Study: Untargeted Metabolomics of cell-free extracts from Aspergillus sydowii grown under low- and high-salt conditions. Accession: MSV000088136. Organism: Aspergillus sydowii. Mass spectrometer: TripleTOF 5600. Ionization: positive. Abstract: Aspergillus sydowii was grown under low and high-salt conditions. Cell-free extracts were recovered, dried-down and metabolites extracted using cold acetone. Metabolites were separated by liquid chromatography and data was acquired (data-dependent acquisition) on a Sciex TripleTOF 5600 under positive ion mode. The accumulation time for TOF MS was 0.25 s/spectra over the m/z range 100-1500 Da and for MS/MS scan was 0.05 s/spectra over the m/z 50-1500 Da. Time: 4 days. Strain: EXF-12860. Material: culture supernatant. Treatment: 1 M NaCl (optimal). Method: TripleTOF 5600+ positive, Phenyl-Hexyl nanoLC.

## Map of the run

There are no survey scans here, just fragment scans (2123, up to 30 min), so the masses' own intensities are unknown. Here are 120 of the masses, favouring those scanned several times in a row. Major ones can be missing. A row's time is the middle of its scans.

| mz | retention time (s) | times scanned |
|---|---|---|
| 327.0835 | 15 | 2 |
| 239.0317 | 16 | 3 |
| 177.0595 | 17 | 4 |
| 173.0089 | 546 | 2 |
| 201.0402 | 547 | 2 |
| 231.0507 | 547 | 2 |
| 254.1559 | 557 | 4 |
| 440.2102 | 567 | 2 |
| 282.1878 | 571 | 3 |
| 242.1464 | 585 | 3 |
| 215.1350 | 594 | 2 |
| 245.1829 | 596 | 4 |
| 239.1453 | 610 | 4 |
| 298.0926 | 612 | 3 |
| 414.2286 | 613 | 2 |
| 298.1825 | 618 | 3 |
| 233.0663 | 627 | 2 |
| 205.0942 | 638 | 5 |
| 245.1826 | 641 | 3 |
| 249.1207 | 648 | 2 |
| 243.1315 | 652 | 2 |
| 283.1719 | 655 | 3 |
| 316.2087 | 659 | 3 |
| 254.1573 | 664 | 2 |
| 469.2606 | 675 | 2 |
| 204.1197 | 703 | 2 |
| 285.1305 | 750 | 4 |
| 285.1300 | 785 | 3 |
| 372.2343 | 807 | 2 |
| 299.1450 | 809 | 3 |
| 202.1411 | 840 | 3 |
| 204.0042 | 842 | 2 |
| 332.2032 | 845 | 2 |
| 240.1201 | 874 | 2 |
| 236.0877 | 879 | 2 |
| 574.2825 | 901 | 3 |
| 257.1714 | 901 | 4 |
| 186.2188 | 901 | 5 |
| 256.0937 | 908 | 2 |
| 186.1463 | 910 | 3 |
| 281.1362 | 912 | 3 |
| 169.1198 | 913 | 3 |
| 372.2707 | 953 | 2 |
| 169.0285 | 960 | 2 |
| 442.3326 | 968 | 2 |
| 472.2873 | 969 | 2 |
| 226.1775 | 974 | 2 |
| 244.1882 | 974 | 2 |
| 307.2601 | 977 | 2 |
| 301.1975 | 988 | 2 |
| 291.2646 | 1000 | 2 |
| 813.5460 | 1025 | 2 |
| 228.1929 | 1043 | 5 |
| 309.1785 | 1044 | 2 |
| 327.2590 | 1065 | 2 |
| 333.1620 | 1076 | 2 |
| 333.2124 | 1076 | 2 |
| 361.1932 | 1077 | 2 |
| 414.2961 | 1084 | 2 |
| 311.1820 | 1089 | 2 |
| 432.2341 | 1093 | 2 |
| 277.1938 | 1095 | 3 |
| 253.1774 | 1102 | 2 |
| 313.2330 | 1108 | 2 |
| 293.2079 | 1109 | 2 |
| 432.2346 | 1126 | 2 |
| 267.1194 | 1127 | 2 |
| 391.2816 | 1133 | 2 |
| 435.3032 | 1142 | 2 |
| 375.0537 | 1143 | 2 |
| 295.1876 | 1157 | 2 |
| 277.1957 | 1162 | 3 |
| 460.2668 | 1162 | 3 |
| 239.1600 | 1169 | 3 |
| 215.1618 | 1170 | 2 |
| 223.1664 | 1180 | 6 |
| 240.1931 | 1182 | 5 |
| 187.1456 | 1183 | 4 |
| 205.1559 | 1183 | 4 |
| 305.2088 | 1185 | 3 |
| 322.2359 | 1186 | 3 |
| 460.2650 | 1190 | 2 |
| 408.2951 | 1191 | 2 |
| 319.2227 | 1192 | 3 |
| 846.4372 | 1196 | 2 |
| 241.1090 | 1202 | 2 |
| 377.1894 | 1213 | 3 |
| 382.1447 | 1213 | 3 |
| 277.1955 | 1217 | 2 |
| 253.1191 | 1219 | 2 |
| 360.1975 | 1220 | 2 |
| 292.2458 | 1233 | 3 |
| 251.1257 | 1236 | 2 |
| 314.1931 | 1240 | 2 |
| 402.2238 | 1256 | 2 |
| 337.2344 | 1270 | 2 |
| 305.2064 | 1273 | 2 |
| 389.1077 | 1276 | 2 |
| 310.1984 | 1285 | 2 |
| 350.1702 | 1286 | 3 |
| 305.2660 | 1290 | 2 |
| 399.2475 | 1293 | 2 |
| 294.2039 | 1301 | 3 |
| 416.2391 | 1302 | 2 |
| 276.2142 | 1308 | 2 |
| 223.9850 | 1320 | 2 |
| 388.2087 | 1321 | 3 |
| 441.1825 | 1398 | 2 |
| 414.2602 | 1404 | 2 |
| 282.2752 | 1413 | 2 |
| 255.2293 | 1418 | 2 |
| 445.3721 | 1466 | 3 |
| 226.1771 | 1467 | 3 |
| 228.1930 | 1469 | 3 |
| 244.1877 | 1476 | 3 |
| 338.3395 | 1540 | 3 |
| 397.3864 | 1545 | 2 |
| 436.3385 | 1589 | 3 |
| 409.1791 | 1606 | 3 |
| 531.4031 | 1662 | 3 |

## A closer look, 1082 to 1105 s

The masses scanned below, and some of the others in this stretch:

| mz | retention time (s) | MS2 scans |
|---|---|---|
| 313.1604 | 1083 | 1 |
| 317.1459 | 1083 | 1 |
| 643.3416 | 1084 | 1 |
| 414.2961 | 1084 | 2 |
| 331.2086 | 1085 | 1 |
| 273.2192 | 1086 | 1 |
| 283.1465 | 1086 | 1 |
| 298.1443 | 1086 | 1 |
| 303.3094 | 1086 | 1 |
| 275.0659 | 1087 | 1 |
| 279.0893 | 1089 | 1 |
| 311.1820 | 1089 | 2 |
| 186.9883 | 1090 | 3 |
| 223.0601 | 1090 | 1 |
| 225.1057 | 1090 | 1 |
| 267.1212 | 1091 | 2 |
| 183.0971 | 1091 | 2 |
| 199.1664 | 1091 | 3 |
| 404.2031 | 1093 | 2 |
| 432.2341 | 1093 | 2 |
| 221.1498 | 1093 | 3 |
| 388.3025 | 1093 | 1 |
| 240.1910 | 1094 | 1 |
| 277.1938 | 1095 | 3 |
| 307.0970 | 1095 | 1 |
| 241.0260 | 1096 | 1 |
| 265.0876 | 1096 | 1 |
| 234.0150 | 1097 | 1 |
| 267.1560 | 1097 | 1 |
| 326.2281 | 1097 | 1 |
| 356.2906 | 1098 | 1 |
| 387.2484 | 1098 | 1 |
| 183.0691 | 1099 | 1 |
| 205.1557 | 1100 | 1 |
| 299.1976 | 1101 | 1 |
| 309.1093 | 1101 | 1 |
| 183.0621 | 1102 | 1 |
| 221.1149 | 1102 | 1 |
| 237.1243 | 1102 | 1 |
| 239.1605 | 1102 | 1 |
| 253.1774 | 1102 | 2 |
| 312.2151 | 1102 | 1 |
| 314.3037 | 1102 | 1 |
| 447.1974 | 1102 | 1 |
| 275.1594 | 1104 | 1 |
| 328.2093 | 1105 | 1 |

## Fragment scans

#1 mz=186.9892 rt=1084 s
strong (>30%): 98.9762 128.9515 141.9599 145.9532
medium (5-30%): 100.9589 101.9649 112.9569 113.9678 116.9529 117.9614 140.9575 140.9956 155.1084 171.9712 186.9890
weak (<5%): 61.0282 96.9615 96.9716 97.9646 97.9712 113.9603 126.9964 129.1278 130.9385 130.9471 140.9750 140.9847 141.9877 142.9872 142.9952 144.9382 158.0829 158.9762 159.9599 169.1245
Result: Reads as inorganic or metal-containing ion.

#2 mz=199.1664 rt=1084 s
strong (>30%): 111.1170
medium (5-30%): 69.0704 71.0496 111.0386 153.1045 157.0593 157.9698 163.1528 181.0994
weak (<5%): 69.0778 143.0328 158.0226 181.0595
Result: No annotation.

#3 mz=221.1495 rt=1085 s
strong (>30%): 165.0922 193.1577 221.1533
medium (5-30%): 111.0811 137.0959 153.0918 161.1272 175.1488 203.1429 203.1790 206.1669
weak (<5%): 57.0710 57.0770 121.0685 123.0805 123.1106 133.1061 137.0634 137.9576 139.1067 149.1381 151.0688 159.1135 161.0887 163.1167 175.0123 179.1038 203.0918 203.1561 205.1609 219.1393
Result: Neutral losses: C2H4O2 to 161.1272. By mass alone: 57.0710 C4H9+.

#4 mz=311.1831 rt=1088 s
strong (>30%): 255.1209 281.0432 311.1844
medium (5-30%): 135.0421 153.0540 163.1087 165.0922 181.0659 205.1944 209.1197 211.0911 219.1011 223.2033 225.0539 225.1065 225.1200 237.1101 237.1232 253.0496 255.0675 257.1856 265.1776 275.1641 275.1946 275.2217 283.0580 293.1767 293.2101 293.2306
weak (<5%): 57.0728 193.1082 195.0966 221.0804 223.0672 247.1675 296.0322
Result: Tentative composition C17H27O5+. This scan alone may not settle the call.

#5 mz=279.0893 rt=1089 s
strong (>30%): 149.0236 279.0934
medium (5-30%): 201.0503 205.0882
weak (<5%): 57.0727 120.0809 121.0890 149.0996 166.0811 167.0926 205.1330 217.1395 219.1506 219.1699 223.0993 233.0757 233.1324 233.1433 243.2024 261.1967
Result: Neutral losses: C2H2O3 to 205.0882. Formula candidates: C12H15N4O2S+ 0.11.

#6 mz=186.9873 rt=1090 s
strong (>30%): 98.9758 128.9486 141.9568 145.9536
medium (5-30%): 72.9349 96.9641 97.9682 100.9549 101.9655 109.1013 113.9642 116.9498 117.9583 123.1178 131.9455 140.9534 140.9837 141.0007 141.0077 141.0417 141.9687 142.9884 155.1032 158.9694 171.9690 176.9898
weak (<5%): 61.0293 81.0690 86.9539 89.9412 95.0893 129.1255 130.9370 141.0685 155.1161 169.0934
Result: Reads as inorganic or metal-containing ion.

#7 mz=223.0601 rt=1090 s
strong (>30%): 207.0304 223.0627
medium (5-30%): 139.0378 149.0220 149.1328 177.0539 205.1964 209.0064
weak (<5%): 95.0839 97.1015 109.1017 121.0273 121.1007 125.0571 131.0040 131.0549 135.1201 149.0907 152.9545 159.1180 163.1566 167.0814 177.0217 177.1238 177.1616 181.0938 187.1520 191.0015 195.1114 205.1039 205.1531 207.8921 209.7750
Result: Tentative composition C11H11O5+.
Assigned peaks:
223.0627 C11H11O5+ (precursor)
207.0304 C10H7O5+
177.0539 C10H9O3+
149.0220 C8H5O3+
139.0378 C7H7O3+

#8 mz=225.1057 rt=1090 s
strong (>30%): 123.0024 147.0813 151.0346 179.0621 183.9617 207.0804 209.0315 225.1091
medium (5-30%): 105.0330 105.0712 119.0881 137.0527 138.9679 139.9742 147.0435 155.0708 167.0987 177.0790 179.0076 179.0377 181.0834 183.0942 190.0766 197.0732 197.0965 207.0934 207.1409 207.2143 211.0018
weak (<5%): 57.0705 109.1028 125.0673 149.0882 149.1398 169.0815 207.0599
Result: Neutral losses: C2H4 to 197.0732, C2H2O to 183.0942. By mass alone: 109.1028 C8H13+, 57.0705 C4H9+.

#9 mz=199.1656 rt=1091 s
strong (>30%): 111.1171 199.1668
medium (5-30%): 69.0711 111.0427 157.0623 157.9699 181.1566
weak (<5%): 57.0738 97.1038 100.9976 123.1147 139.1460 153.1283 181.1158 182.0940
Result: Unassigned.

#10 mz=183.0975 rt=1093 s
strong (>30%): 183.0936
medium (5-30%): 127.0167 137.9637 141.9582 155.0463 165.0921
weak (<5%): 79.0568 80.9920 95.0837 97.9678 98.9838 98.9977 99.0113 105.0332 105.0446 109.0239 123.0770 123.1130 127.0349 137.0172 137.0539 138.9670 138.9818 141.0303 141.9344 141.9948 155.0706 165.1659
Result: Neutral losses: C4H8 to 127.0349.

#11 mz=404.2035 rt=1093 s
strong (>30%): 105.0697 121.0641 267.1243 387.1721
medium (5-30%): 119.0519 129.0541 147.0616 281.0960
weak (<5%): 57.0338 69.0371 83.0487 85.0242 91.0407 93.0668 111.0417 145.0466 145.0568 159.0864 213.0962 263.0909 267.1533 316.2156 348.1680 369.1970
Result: Tentative composition C22H30NO6+. Another ion of the same compound would help confirm this.
Assigned peaks:
267.1243 C14H19O5+
263.0909 C14H15O5+
129.0541 C6H9O3+
121.0641 C8H9O+
105.0697 C8H9+

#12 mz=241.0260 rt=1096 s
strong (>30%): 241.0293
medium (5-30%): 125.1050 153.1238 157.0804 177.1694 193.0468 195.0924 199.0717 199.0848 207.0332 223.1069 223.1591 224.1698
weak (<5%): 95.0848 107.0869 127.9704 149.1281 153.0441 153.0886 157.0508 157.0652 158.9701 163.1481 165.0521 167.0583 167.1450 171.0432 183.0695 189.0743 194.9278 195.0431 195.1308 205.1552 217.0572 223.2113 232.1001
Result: Tentative composition C12H10NaO2S+. Another ion of the same compound would help confirm this.

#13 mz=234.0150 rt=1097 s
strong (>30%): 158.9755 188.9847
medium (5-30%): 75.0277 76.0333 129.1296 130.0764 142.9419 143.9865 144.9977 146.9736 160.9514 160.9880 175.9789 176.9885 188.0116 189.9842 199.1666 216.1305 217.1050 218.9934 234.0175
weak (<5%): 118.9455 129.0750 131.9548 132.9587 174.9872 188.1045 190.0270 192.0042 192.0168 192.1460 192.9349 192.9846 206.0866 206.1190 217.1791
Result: Reads as inorganic or metal-containing ion.

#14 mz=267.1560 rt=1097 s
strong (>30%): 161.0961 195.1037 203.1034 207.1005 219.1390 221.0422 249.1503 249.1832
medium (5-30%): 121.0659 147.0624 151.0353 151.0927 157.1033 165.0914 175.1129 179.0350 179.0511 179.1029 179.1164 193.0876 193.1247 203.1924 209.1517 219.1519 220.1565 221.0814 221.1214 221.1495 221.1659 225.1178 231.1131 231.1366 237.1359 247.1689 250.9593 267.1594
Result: Likely formula C15H22O4 ([M+H]+, ion C15H23O4+). This scan alone may not settle the call.
Assigned peaks:
267.1594 C15H23O4+ (precursor)
249.1503 C15H21O3+
231.1366 C15H19O2+
219.1390 C14H19O2+
209.1517 C13H21O2+
207.1005 C12H15O3+
195.1037 C11H15O3+
193.1247 C12H17O2+
193.0876 C11H13O3+
175.1129 C12H15O+
165.0914 C10H13O2+
161.0961 C11H13O+
121.0659 C8H9O+

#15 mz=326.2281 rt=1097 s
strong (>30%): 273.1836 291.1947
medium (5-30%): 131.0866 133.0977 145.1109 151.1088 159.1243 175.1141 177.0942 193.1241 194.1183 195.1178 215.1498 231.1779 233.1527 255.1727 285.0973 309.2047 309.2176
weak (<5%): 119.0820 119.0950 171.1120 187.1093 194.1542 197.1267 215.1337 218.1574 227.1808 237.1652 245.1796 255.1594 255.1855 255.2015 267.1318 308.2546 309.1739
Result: Tentative composition C18H32NO4+. Another ion of the same compound would help confirm this.
Assigned peaks:
309.2047 C18H29O4+
291.1947 C18H27O3+
273.1836 C18H25O2+
255.1727 C18H23O+
255.1594 C14H23O4+
233.1527 C15H21O2+
195.1178 C15H15+
194.1183 C11H16NO2+
193.1241 C12H17O2+
131.0866 C10H11+

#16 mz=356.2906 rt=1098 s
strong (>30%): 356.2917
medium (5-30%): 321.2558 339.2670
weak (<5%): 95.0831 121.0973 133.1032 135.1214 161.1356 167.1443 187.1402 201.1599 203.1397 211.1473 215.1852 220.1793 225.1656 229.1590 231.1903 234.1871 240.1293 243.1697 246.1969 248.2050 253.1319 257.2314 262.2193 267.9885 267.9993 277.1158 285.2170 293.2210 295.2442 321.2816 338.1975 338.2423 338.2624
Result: Tentative composition C24H38NO+. This scan alone may not settle the call.
Assigned peaks:
356.2917 C24H38NO+ (precursor)
339.2670 C24H35O+
321.2558 C24H33+
295.2442 C22H31+
262.2193 C17H28NO+
234.1871 C15H24NO+
229.1590 C16H21O+
225.1656 C17H21+
211.1473 C16H19+
167.1443 C11H19O+

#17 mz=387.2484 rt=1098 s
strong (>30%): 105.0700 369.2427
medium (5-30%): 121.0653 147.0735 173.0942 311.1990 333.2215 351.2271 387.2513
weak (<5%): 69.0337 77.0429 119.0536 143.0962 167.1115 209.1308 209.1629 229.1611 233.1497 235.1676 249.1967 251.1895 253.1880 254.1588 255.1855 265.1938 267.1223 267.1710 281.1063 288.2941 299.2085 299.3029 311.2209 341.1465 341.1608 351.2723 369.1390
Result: Likely formula C24H34O4 ([M+H]+, ion C24H35O4+). This scan alone may not settle the call.
Assigned peaks:
387.2513 C24H35O4+ (precursor)
369.2427 C24H33O3+
333.2215 C24H29O+
311.1990 C21H27O2+
173.0942 C12H13O+
121.0653 C8H9O+
105.0700 C8H9+

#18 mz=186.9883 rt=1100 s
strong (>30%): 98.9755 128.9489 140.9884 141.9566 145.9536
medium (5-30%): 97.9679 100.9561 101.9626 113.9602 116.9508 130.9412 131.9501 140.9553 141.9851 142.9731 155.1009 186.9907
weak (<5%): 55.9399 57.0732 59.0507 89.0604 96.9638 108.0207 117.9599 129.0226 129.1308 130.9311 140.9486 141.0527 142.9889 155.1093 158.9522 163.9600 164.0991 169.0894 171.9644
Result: Reads as inorganic or metal-containing ion.

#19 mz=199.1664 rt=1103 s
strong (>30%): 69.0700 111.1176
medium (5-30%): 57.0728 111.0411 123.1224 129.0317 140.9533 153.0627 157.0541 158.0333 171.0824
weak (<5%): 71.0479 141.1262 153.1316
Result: Unassigned.

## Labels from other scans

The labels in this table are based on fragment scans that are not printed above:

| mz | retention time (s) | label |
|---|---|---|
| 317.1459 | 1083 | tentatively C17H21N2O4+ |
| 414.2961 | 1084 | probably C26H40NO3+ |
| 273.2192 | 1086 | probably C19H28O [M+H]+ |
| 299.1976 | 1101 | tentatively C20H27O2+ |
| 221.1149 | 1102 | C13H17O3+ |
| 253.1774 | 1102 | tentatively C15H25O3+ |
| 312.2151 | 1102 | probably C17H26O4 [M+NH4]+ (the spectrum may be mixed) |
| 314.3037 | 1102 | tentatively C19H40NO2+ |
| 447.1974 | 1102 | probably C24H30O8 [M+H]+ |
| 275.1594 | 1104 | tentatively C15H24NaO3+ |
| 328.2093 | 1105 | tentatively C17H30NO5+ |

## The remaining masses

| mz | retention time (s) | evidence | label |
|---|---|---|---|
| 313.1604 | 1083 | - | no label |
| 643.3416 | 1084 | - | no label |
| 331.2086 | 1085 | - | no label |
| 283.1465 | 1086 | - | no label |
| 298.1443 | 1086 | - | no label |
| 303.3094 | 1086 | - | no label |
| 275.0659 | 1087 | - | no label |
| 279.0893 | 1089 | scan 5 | no label |
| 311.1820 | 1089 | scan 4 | tentatively C17H27O5+ |
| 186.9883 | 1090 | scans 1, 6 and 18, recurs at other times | probably an inorganic or metal-containing ion (perhaps background, or a peak's tail) |
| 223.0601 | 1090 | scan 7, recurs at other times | tentatively C11H11O5+ (perhaps background, or a peak's tail) |
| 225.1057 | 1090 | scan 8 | no label |
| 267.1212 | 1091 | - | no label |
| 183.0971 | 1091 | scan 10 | no label |
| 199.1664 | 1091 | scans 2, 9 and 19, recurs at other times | no label (perhaps background, or a peak's tail) |
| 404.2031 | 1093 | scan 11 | tentatively C22H30NO6+ |
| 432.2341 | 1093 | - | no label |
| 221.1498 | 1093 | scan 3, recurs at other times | no label (perhaps background, or a peak's tail) |
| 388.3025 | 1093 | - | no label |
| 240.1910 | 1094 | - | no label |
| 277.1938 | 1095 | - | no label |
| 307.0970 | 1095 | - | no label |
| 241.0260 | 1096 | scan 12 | tentatively C12H10NaO2S+ |
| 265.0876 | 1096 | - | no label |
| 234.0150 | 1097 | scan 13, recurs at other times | probably an inorganic or metal-containing ion (perhaps background, or a peak's tail) |
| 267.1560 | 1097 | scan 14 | probably C15H22O4 [M+H]+ |
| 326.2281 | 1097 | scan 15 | tentatively C18H32NO4+ |
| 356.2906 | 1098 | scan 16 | tentatively C24H38NO+ |
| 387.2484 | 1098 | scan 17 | probably C24H34O4 [M+H]+ |
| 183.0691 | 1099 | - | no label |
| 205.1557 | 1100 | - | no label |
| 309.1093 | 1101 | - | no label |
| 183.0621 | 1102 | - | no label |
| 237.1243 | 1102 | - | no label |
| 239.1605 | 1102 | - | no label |